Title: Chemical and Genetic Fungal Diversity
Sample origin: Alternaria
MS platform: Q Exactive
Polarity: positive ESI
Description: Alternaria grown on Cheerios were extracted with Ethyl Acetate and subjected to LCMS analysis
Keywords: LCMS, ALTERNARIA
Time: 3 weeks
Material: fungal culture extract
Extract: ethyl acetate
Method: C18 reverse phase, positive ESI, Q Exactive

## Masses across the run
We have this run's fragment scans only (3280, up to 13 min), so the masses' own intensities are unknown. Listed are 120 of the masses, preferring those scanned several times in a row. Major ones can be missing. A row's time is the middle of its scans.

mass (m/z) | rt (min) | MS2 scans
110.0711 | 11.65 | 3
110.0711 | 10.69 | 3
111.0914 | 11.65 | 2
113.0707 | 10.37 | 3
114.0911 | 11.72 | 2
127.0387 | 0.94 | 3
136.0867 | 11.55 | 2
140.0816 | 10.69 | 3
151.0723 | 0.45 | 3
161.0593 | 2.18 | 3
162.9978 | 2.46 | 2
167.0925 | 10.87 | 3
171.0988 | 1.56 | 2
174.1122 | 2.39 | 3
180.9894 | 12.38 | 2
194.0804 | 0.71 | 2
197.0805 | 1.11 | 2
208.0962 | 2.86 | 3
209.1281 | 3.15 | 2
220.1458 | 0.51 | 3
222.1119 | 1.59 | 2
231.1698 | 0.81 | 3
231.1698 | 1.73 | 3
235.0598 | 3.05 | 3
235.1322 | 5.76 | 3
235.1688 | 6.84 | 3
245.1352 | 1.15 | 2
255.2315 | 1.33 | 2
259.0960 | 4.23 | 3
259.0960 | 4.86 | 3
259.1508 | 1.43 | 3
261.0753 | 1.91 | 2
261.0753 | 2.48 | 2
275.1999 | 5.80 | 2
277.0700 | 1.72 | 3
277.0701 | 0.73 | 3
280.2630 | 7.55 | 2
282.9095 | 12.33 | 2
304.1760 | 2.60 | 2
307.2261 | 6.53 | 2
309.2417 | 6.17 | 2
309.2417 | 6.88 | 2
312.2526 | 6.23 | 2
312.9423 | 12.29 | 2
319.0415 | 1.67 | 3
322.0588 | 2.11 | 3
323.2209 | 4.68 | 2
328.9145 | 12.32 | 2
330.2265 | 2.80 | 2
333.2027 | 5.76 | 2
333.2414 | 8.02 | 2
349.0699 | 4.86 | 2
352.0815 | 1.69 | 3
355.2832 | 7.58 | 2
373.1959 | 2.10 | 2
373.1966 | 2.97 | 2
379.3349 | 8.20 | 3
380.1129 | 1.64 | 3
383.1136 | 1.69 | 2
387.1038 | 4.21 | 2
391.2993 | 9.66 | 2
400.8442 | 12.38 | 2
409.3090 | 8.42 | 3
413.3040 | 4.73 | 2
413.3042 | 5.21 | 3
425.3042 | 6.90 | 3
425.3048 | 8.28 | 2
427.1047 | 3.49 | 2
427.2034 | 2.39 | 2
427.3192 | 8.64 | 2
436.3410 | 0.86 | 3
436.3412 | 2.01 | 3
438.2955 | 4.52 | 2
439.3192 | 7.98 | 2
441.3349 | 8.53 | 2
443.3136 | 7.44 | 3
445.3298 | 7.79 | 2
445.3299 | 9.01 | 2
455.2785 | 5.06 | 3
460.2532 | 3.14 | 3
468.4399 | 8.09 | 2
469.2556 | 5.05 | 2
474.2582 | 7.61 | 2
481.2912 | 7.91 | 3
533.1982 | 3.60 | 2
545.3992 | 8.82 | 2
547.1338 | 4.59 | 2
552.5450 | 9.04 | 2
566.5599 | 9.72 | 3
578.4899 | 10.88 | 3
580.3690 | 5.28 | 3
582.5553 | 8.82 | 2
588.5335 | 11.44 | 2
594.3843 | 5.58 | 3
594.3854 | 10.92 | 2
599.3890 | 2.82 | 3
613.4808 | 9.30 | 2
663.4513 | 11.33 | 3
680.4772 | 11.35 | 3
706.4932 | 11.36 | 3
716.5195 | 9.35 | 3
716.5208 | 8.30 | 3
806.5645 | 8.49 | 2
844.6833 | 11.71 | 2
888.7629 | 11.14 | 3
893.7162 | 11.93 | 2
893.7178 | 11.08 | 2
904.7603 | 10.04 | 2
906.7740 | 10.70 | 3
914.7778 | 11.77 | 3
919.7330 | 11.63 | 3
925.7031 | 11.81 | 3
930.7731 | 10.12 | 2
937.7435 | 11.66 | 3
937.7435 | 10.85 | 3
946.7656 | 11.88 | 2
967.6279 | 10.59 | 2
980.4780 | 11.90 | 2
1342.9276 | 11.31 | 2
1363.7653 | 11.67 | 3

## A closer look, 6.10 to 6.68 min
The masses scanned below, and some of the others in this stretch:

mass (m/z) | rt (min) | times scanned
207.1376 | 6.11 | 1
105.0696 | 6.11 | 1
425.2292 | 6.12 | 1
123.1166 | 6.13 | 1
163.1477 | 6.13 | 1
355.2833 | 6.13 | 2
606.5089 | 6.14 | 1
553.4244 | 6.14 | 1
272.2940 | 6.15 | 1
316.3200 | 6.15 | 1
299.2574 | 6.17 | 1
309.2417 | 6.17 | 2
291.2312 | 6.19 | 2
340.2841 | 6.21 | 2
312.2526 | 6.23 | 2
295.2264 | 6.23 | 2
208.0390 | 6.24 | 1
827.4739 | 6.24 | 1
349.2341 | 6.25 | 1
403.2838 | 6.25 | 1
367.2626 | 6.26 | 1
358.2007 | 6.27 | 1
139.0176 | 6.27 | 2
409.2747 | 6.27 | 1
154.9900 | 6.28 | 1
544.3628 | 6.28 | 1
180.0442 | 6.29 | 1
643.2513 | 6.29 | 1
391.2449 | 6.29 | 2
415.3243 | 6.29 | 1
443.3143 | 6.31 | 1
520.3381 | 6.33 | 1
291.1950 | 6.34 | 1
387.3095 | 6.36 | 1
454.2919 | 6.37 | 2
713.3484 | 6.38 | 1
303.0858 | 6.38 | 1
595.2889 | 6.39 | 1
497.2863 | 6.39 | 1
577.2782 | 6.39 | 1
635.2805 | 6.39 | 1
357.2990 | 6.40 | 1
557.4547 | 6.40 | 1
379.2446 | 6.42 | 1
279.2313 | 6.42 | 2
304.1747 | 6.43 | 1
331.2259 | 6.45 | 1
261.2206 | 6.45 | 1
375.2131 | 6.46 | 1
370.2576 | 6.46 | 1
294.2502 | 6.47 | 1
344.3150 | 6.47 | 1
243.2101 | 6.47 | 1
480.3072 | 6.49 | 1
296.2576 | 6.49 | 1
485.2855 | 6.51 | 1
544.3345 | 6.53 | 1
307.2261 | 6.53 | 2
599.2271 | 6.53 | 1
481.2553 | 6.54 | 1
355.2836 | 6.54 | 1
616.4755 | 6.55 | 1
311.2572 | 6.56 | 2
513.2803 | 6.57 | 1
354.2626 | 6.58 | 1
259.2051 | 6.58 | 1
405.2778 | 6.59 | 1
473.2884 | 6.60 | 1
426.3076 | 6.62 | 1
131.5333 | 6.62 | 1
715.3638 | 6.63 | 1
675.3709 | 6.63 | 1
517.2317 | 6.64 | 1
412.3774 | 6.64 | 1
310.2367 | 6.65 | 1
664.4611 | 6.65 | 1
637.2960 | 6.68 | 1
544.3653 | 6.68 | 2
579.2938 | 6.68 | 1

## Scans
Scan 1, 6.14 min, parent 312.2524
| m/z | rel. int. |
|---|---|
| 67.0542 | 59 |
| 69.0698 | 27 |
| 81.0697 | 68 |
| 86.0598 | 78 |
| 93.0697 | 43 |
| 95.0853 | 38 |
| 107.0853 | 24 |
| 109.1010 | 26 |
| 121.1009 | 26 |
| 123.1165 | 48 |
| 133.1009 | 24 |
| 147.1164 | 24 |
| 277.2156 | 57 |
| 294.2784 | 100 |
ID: Ion formula C18H34NO3+; adduct and structure open.
Fragment ions: m/z 67.0542 C5H7+ | m/z 69.0698 C5H9+ | m/z 81.0697 C6H9+ | m/z 93.0697 C7H9+ | m/z 95.0853 C7H11+ | m/z 107.0853 C8H11+ | m/z 109.1010 C8H13+ | m/z 123.1165 C9H15+ | m/z 133.1009 C10H13+ | m/z 147.1164 C11H15+ | m/z 277.2156 C18H29O2+

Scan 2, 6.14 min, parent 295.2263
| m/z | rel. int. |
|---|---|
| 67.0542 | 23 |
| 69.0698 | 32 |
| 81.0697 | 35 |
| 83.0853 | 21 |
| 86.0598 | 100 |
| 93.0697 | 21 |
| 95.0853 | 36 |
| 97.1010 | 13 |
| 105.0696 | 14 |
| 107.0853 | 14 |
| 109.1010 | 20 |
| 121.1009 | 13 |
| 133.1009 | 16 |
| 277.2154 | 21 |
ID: Ion formula C18H31O3+; adduct and structure open.
Fragment ions: m/z 67.0542 C5H7+ | m/z 69.0698 C5H9+ | m/z 81.0697 C6H9+ | m/z 83.0853 C6H11+ | m/z 93.0697 C7H9+ | m/z 95.0853 C7H11+ | m/z 97.1010 C7H13+ | m/z 105.0696 C8H9+ | m/z 107.0853 C8H11+ | m/z 109.1010 C8H13+ | m/z 133.1009 C10H13+ | m/z 277.2154 C18H29O2+

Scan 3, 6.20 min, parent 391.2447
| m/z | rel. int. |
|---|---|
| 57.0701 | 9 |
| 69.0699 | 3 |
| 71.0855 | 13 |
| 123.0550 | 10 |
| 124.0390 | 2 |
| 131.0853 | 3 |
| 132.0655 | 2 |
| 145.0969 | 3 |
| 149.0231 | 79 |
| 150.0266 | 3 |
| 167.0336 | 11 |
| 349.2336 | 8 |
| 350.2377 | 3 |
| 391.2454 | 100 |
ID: Likely formula C21H36O5 ([M+Na]+, ion C21H36NaO5+). A better scan would help confirm this.
Fragment ions: m/z 57.0701 C4H9+ | m/z 71.0855 C5H11+ | m/z 149.0231 C8H5O3+ | m/z 167.0336 C8H7O4+ | m/z 349.2336 C19H34NaO4+ | m/z 391.2454 C21H36NaO5+ (precursor)

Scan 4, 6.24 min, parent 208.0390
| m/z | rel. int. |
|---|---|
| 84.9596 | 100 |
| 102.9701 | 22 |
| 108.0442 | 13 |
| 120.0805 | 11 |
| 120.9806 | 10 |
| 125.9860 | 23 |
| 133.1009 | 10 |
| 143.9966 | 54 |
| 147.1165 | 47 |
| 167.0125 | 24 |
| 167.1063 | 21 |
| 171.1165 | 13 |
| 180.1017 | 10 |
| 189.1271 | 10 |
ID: Likely inorganic or metal-containing ion. A better scan would help confirm this.

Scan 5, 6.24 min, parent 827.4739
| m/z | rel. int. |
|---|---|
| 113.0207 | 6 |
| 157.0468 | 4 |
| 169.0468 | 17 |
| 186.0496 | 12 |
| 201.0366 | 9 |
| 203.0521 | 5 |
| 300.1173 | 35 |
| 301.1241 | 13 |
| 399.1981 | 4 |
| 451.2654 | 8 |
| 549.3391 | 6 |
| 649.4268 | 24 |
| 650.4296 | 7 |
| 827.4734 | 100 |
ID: Likely formula C41H72O15 ([M+Na]+, ion C41H72NaO15+).
Possible structures for C41H72O15 [M+Na]+ (probability): CCC(C)CC(C)C=C(C)C(OC1OC(CO)C(O)C(O)C1O)C(C)C=C(C)C(O)C(C)C=C(C)C(O)C(C)C=C(C)C(=O)OC(C(O)CO)C(O)C(O)CO 4% | CCC(C)CC(C)C=C(C)C(OC1OC(CO)C(O)C(O)C1O)C(C)C=C(C)C(O)C(C)C=C(C)C(O)C(C)C=C(C)C(=O)OC(CO)C(O)C(O)C(O)CO 4% | CCC(C)CC(C)C=C(C)C(OC1OC(CO)C(O)C(O)C1O)C(C)C=C(C)C(O)C(C)C=C(C)C(O)C(C)C=C(C)C(=O)OCC(O)C(O)C(O)C(O)CO 4% | other 88%
Fragment ions: m/z 113.0207 C3H6NaO3+ | m/z 157.0468 C5H10NaO4+ | m/z 169.0468 C6H10NaO4+ | m/z 201.0366 C6H10NaO6+ | m/z 203.0521 C6H12NaO6+ | m/z 301.1241 C12H22NaO7+ | m/z 399.1981 C18H32NaO8+ | m/z 451.2654 C23H40NaO7+ | m/z 649.4268 C35H62NaO9+ | m/z 827.4734 C41H72NaO15+ (precursor)

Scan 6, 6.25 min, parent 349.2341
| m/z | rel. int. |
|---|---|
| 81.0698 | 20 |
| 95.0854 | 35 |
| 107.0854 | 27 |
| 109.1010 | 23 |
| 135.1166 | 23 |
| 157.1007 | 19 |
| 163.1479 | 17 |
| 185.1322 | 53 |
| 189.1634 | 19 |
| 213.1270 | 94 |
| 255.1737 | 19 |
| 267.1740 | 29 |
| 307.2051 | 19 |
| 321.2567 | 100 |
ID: Tentative composition C19H34NaO4+. This ion alone may not settle the call.

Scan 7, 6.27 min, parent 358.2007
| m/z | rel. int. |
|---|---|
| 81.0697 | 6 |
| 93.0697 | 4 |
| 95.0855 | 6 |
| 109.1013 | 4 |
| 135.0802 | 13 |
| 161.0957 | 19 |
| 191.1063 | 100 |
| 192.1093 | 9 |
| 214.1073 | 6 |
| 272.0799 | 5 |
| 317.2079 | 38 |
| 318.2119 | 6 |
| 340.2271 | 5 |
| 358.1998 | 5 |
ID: [M+NH4]+ of C21H24O4; best candidate, uncertain: Bisphenol A diglycidyl ether, CC(C)(c1ccc(OCC2CO2)cc1)c1ccc(OCC2CO2)cc1. Likely class: Benzene and substituted derivatives.
Possible structures for C21H24O4 [M+NH4]+ (probability): Bisphenol A diglycidyl ether, CC(C)(c1ccc(OCC2CO2)cc1)c1ccc(OCC2CO2)cc1 52% | CC(C)(c1ccc(OCC2CO2)cc1)c1ccc(OC2COC2)cc1 4% | other 44%
Fragment ions: m/z 81.0697 C6H9+ | m/z 93.0697 C7H9+ | m/z 95.0855 C7H11+ | m/z 135.0802 C9H11O+ | m/z 161.0957 C11H13O+ | m/z 191.1063 C12H15O2+ | m/z 214.1073 C10H16NO4+ | m/z 358.1998 C21H28NO4+ (precursor)

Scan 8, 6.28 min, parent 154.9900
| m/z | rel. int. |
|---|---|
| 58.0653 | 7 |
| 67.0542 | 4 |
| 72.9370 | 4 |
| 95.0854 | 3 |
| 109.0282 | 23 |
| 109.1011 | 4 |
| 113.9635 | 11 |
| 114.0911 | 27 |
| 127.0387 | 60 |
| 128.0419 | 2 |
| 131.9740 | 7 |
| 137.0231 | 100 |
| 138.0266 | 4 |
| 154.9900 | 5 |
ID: Reads as iron adduct ion (FeC4H7N2O+). A better scan would help confirm this.

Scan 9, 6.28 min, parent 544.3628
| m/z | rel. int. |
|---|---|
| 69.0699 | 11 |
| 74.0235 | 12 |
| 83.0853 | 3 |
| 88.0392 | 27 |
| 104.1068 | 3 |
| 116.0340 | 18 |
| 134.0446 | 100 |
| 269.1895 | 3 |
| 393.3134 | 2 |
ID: Tentative composition C32H50NO6+. A better scan would help confirm this.
Fragment ions: m/z 69.0699 C5H9+ | m/z 74.0235 C2H4NO2+ | m/z 88.0392 C3H6NO2+ | m/z 116.0340 C4H6NO3+ | m/z 134.0446 C4H8NO4+

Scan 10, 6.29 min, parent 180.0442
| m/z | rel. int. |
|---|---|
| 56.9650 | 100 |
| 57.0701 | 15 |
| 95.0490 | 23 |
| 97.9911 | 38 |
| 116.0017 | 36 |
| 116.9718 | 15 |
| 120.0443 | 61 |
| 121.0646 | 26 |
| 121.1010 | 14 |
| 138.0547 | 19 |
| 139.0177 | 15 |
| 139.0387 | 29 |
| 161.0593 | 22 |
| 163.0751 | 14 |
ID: Fragments with one fitting formula: 57.0701 C4H9+.

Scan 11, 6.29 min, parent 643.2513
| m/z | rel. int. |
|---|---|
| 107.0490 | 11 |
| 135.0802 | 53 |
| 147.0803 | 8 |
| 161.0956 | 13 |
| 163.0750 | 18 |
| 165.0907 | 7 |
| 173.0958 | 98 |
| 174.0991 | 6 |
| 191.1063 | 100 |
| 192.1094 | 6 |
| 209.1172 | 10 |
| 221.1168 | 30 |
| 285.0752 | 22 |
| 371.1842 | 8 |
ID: Tentative formulas, best first: C37H39O10+, score 0.55. The first would be C37H38O10 as [M+H]+. If C37H39O10+: fragment formulas: 371.1842 C22H27O5+, 285.0752 C16H13O5+, 221.1168 C13H17O3+, 209.1172 C12H17O3+, 191.1063 C12H15O2+, 173.0958 C12H13O+, 165.0907 C10H13O2+, 163.0750 C10H11O2+, 161.0956 C11H13O+, 147.0803 C10H11O+, 135.0802 C9H11O+, 107.0490 C7H7O+.

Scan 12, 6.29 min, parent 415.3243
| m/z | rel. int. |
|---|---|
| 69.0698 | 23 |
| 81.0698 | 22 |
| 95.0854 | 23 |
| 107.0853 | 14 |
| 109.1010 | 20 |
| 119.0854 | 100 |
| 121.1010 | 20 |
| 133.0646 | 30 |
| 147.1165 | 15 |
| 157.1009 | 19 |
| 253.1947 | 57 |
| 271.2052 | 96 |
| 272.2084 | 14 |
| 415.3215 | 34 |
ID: Fragments with one fitting formula: 157.1009 C12H13+, 147.1165 C11H15+, 119.0854 C9H11+, 109.1010 C8H13+, 107.0853 C8H11+, 95.0854 C7H11+, 81.0698 C6H9+, 69.0698 C5H9+.

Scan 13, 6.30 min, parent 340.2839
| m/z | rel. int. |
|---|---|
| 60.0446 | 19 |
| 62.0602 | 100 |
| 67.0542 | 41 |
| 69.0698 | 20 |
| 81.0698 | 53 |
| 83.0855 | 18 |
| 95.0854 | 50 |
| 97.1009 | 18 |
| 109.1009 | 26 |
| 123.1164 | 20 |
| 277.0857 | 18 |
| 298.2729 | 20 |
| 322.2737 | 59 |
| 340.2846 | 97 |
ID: A weak lead: NAE 18:2;O, C20H37NO3, [M+H]+.
Fragment ions: m/z 60.0446 C2H6NO+ | m/z 62.0602 C2H8NO+ | m/z 67.0542 C5H7+ | m/z 69.0698 C5H9+ | m/z 81.0698 C6H9+ | m/z 83.0855 C6H11+ | m/z 95.0854 C7H11+ | m/z 97.1009 C7H13+ | m/z 109.1009 C8H13+ | m/z 123.1164 C9H15+ | m/z 298.2729 C18H36NO2+ | m/z 322.2737 C20H36NO2+ | m/z 340.2846 C20H38NO3+ (precursor)

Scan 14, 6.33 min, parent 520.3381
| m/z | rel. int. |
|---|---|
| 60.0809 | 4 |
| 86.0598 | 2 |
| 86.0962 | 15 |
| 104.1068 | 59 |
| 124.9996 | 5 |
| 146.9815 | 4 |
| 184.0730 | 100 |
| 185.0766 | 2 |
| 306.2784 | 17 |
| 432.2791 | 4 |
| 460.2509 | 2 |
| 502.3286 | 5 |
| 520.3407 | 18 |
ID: Likely formula C26H50NO7P ([M+H]+, ion C26H51NO7P+).
Fragment ions: m/z 60.0809 C3H10N+ | m/z 86.0962 C5H12N+ | m/z 104.1068 C5H14NO+ | m/z 124.9996 C2H6O4P+ | m/z 184.0730 C5H15NO4P+ | m/z 306.2784 C20H36NO+ | m/z 502.3286 C26H49NO6P+ | m/z 520.3407 C26H51NO7P+ (precursor)

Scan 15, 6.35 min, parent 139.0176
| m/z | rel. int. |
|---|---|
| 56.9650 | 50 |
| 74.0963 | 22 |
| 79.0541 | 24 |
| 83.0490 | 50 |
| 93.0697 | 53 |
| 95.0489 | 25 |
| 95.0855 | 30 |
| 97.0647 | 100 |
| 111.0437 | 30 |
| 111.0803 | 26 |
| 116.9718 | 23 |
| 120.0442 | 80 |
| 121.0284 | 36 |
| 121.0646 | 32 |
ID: Reads as calcium adduct ion (CaC4H7N2O+). A better scan would help confirm this.

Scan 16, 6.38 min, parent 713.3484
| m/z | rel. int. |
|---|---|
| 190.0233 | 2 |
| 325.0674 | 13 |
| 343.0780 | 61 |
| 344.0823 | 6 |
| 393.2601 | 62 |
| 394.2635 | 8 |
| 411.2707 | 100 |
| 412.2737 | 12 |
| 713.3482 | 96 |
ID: Tentative composition C37H54NaO12+.
Fragment ions: m/z 325.0674 C16H14NaO6+ | m/z 343.0780 C16H16NaO7+ | m/z 393.2601 C21H38NaO5+ | m/z 411.2707 C21H40NaO6+ | m/z 713.3482 C37H54NaO12+ (precursor)

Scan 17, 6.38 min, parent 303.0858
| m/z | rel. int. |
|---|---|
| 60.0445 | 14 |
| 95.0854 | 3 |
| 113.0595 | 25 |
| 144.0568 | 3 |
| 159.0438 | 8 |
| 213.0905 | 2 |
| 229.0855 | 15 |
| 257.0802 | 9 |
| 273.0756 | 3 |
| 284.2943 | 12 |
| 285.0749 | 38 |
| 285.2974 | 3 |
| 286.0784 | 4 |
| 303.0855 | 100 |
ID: Likely formula C16H14O6 ([M+H]+, ion C16H15O6+).
Fragment ions: m/z 113.0595 C6H9O2+ | m/z 159.0438 C10H7O2+ | m/z 213.0905 C14H13O2+ | m/z 229.0855 C14H13O3+ | m/z 257.0802 C15H13O4+ | m/z 273.0756 C15H13O5+ | m/z 285.0749 C16H13O5+ | m/z 303.0855 C16H15O6+ (precursor)

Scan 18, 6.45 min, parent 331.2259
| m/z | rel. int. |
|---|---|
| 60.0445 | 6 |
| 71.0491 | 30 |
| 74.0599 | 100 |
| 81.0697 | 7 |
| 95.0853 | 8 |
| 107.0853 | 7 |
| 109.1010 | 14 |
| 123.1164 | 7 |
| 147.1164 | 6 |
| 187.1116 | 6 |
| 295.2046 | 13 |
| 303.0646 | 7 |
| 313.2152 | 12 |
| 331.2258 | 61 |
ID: Likely formula C21H30O3 ([M+H]+, ion C21H31O3+).

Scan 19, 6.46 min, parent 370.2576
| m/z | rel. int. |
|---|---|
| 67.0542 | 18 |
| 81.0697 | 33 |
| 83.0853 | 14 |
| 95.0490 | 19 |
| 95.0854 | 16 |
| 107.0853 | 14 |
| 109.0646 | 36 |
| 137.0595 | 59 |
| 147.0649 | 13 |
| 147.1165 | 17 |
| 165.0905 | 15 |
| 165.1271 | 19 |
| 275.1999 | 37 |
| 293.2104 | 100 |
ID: Likely formula C20H32O5 ([M+NH4]+, ion C20H36NO5+).
Fragment ions: m/z 67.0542 C5H7+ | m/z 81.0697 C6H9+ | m/z 83.0853 C6H11+ | m/z 95.0490 C6H7O+ | m/z 95.0854 C7H11+ | m/z 107.0853 C8H11+ | m/z 109.0646 C7H9O+ | m/z 137.0595 C8H9O2+ | m/z 147.0649 C6H11O4+ | m/z 147.1165 C11H15+ | m/z 165.0905 C10H13O2+ | m/z 165.1271 C11H17O+ | m/z 275.1999 C18H27O2+ | m/z 293.2104 C18H29O3+

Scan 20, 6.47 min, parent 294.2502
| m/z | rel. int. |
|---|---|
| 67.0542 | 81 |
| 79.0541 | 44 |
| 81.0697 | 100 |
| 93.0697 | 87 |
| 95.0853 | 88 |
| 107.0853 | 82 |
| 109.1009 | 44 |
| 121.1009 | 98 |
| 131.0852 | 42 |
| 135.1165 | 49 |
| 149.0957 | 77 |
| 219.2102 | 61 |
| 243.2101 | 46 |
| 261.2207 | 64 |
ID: Ion formula C19H33O2+; adduct and structure open. The selected precursor is its M+1 isotope peak.

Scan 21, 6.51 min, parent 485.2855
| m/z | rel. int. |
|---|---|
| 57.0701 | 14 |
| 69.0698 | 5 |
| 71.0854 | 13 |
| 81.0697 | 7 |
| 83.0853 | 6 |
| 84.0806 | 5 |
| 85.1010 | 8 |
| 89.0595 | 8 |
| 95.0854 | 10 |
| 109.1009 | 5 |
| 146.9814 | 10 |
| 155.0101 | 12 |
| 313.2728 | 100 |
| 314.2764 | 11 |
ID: A weak lead: LPG 16:0, C22H45O9P, [M+H]+.
Fragment ions: m/z 57.0701 C4H9+ | m/z 69.0698 C5H9+ | m/z 71.0854 C5H11+ | m/z 81.0697 C6H9+ | m/z 83.0853 C6H11+ | m/z 85.1010 C6H13+ | m/z 89.0595 C4H9O2+ | m/z 95.0854 C7H11+ | m/z 109.1009 C8H13+ | m/z 155.0101 C3H8O5P+ | m/z 313.2728 C19H37O3+

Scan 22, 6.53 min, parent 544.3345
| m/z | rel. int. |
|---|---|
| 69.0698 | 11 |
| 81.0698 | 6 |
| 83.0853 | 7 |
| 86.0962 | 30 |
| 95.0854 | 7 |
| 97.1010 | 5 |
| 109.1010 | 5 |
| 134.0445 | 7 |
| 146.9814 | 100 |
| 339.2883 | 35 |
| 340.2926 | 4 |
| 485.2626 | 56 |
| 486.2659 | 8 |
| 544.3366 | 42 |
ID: Probably LPC 18:1, C26H52NO7P, as [M+Na]+.
Fragment ions: m/z 69.0698 C5H9+ | m/z 81.0698 C6H9+ | m/z 83.0853 C6H11+ | m/z 86.0962 C5H12N+ | m/z 95.0854 C7H11+ | m/z 97.1010 C7H13+ | m/z 109.1010 C8H13+ | m/z 134.0445 C4H8NO4+ | m/z 146.9814 C2H5NaO4P+ | m/z 339.2883 C21H39O3+ | m/z 485.2626 C23H43NaO7P+ | m/z 544.3366 C26H52NNaO7P+ (precursor)

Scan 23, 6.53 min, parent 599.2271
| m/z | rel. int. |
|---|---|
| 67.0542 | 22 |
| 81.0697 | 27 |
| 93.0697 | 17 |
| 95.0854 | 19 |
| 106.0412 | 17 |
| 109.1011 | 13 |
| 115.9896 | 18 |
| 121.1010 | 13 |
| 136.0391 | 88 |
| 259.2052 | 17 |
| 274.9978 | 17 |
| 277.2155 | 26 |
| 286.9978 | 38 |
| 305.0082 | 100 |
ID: Tentative formulas, best first: C23H39N2O16+, score 0.74. If C23H39N2O16+: assigned product ions: 277.2155 C18H29O2+, 259.2052 C18H27O+, 136.0391 C7H6NO2+, 109.1011 C8H13+, 95.0854 C7H11+, 93.0697 C7H9+, 81.0697 C6H9+, 67.0542 C5H7+.

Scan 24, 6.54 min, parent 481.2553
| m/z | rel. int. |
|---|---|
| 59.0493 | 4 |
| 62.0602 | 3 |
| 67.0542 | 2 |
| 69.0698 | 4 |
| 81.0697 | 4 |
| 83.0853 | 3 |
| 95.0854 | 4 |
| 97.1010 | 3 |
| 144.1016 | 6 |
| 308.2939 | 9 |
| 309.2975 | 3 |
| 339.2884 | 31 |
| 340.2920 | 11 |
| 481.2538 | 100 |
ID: Ion formula C27H38NaO6+; adduct and structure open. This ion alone may not settle the call.

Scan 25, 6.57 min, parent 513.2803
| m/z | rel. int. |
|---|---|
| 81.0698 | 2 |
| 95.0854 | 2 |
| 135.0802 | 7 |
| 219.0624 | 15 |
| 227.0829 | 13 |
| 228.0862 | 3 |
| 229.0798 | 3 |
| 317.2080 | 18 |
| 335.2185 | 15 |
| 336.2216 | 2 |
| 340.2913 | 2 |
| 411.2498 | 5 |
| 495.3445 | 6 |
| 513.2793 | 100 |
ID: Likely formula C28H42O7 ([M+Na]+, ion C28H42NaO7+). A better scan would help confirm this.
Fragment ions: m/z 81.0698 C6H9+ | m/z 95.0854 C7H11+ | m/z 135.0802 C9H11O+ | m/z 219.0624 C10H12NaO4+ | m/z 317.2080 C18H30NaO3+ | m/z 335.2185 C18H32NaO4+ | m/z 411.2498 C24H36NaO4+ | m/z 513.2793 C28H42NaO7+ (precursor)

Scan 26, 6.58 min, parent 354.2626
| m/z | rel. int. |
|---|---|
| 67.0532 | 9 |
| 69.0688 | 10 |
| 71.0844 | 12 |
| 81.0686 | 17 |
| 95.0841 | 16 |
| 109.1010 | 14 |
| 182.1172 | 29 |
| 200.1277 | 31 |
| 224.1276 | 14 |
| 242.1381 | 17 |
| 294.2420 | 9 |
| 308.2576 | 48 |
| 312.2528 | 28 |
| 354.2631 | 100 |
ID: Likely formula C20H35NO4 ([M+H]+, ion C20H36NO4+).
Fragment ions: m/z 67.0532 C5H7+ | m/z 69.0688 C5H9+ | m/z 71.0844 C5H11+ | m/z 109.1010 C8H13+ | m/z 182.1172 C10H16NO2+ | m/z 200.1277 C10H18NO3+ | m/z 224.1276 C12H18NO3+ | m/z 242.1381 C12H20NO4+ | m/z 294.2420 C18H32NO2+ | m/z 308.2576 C19H34NO2+ | m/z 312.2528 C18H34NO3+ | m/z 354.2631 C20H36NO4+ (precursor)

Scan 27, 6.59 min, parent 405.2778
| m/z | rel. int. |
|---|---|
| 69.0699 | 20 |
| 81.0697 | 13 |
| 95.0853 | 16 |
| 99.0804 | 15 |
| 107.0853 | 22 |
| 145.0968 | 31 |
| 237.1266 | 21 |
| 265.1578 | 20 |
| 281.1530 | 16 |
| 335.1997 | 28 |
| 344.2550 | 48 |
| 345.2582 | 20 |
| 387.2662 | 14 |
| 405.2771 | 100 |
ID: Tentative composition C28H37O2+.
Fragment ions: m/z 69.0699 C5H9+ | m/z 81.0697 C6H9+ | m/z 95.0853 C7H11+ | m/z 99.0804 C6H11O+ | m/z 107.0853 C8H11+ | m/z 237.1266 C17H17O+ | m/z 265.1578 C19H21O+ | m/z 281.1530 C19H21O2+ | m/z 335.1997 C23H27O2+ | m/z 387.2662 C28H35O+ | m/z 405.2771 C28H37O2+ (precursor)

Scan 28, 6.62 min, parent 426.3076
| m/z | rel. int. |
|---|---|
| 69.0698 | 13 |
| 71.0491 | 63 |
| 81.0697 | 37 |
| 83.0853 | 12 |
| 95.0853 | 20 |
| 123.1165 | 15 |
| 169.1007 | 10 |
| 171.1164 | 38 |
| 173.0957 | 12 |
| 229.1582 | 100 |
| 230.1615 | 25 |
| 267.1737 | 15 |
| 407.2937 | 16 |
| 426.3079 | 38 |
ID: Tentative composition C28H41O3+. The selected precursor is its M+1 isotope peak.

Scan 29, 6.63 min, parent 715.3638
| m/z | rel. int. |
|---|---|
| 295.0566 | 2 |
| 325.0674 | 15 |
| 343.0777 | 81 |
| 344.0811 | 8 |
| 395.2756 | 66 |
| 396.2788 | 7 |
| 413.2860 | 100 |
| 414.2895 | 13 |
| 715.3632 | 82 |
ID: Likely formula C37H56O12 ([M+Na]+, ion C37H56NaO12+). Likely class: Benzene and substituted derivatives.
Fragment ions: m/z 325.0674 C16H14NaO6+ | m/z 343.0777 C16H16NaO7+ | m/z 395.2756 C21H40NaO5+ | m/z 413.2860 C21H42NaO6+ | m/z 715.3632 C37H56NaO12+ (precursor)

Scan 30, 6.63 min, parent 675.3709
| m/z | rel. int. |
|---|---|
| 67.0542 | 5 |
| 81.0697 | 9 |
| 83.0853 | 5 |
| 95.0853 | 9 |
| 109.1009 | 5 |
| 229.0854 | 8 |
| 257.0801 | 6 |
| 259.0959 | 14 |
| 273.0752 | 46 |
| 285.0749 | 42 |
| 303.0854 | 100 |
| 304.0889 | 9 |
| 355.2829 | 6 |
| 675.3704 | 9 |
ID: Fragments with one fitting formula: 109.1009 C8H13+, 95.0853 C7H11+, 81.0697 C6H9+.

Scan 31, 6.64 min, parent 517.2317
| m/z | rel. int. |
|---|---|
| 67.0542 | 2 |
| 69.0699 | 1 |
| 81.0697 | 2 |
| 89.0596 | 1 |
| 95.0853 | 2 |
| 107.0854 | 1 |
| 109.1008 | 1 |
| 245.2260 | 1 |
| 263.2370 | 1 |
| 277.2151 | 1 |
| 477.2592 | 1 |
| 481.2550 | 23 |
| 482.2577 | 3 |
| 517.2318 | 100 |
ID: Likely formula C27H39ClO6 ([M+Na]+, ion C27H39ClNaO6+).
Fragment ions: m/z 67.0542 C5H7+ | m/z 69.0699 C5H9+ | m/z 81.0697 C6H9+ | m/z 95.0853 C7H11+ | m/z 107.0854 C8H11+ | m/z 109.1008 C8H13+ | m/z 245.2260 C18H29+ | m/z 263.2370 C18H31O+ | m/z 277.2151 C18H29O2+ | m/z 481.2550 C27H38NaO6+ | m/z 517.2318 C27H39ClNaO6+ (precursor)

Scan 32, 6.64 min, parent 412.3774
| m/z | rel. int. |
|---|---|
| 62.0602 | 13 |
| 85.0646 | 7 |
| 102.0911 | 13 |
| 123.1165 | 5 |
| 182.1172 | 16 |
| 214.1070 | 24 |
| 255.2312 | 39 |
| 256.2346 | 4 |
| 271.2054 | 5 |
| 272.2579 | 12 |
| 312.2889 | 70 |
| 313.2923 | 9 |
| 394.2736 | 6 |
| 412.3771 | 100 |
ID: Tentative composition C25H50NO3+.
Possible structures for C25H49NO3 [M+H]+ (probability): CCCCCCCCCCCCCC(=O)OCCN1C(C)(C)CC(O)CC1(C)C (in silico) 15% | other 85%
Fragment ions: m/z 62.0602 C2H8NO+ | m/z 85.0646 C5H9O+ | m/z 102.0911 C5H12NO+ | m/z 123.1165 C9H15+ | m/z 182.1172 C10H16NO2+ | m/z 255.2312 C16H31O2+ | m/z 272.2579 C16H34NO2+ | m/z 312.2889 C19H38NO2+ | m/z 412.3771 C25H50NO3+ (precursor)

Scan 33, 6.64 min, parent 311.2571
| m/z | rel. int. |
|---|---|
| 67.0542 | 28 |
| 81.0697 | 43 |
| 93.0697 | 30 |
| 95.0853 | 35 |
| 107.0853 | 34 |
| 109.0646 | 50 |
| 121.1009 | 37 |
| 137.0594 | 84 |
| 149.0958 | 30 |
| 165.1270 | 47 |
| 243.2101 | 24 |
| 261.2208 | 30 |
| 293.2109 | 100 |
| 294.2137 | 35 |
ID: Likely formula C19H34O3 ([M+H]+, ion C19H35O3+).
Fragment ions: m/z 67.0542 C5H7+ | m/z 81.0697 C6H9+ | m/z 93.0697 C7H9+ | m/z 95.0853 C7H11+ | m/z 107.0853 C8H11+ | m/z 109.0646 C7H9O+ | m/z 137.0594 C8H9O2+ | m/z 149.0958 C10H13O+ | m/z 165.1270 C11H17O+ | m/z 243.2101 C18H27+ | m/z 261.2208 C18H29O+

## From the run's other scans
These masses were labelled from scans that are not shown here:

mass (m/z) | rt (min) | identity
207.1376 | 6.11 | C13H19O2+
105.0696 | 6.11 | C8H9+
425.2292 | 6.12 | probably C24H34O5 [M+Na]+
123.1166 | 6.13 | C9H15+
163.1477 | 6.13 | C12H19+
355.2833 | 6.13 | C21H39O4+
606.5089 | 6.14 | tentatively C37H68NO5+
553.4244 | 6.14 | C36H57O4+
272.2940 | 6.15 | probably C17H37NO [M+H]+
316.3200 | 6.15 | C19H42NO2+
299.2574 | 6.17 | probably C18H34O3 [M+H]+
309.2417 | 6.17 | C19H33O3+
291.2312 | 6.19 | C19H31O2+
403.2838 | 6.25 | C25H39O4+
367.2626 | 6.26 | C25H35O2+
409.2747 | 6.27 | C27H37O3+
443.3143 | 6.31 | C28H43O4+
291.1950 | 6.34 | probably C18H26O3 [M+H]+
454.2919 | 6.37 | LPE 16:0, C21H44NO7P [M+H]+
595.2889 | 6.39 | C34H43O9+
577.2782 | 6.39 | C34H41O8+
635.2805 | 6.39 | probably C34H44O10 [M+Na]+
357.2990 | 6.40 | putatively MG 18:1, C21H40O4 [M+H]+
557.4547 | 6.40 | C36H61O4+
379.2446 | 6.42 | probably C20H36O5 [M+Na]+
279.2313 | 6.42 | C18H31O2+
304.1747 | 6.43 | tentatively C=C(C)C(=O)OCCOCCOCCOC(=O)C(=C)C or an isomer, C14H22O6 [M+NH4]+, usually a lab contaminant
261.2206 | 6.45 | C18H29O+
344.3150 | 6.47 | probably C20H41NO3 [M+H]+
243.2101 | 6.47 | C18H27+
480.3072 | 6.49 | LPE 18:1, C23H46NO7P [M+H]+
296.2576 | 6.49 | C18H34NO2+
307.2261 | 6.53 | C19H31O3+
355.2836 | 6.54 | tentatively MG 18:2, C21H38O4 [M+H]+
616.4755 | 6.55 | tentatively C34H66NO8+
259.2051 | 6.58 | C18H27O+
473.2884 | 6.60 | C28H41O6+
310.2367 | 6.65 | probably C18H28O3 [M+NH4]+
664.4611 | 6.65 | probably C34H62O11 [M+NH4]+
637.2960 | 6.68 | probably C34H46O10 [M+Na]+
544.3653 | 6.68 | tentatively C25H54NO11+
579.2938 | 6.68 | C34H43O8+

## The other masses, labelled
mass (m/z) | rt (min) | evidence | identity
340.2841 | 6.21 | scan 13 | tentatively NAE 18:2;O, C20H37NO3 [M+H]+
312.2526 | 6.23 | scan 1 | C18H34NO3+
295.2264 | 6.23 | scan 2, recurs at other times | C18H31O3+ (perhaps background, or a peak's tail)
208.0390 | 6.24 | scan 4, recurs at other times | probably an inorganic or metal-containing ion (perhaps background, or a peak's tail)
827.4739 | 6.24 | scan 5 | probably C41H72O15 [M+Na]+
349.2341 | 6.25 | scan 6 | tentatively C19H34NaO4+
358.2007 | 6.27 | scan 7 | tentatively Bisphenol A diglycidyl ether, C21H24O4 [M+NH4]+, usually a lab contaminant
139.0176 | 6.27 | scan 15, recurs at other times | probably a calcium adduct ion (perhaps background, or a peak's tail)
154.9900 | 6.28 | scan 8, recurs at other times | probably an iron adduct ion (perhaps background, or a peak's tail)
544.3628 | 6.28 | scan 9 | tentatively C32H50NO6+
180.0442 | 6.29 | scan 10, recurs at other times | unlabelled (perhaps background, or a peak's tail)
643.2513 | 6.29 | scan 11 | unlabelled
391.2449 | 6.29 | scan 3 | probably C21H36O5 [M+Na]+
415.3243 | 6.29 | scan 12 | unlabelled
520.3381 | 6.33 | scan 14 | probably C26H50NO7P [M+H]+
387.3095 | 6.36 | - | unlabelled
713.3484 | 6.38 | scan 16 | tentatively C37H54NaO12+
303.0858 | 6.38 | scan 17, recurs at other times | probably C16H14O6 [M+H]+ (perhaps background, or a peak's tail)
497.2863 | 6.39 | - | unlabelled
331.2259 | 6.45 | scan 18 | probably C21H30O3 [M+H]+
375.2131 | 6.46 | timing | probably [M+Na]+ of the molecule that gives 370.2576 (C20H32O5)
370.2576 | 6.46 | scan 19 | probably C20H32O5 [M+NH4]+
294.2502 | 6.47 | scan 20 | perhaps an isotope peak of C19H33O2+
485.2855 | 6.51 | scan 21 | tentatively LPG 16:0, C22H45O9P [M+H]+
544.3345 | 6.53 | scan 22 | likely LPC 18:1, C26H52NO7P [M+Na]+
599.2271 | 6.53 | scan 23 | unlabelled
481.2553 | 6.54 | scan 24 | probably C27H38NaO6+
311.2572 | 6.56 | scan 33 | probably C19H34O3 [M+H]+
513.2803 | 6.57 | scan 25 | probably C28H42O7 [M+Na]+
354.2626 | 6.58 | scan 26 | probably C20H35NO4 [M+H]+
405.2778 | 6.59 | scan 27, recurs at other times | tentatively C28H37O2+ (perhaps background, or a peak's tail)
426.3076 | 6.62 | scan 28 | perhaps an isotope peak of C28H41O3+
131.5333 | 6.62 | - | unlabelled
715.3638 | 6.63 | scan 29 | probably C37H56O12 [M+Na]+
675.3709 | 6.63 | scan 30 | unlabelled
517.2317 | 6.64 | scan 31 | probably C27H39ClO6 [M+Na]+
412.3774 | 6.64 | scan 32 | tentatively C25H50NO3+

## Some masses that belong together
- At 6.46 min, 2 masses probably come from one molecule, C20H32O5: 370.2576 [M+NH4]+ and 375.2131 [M+Na]+.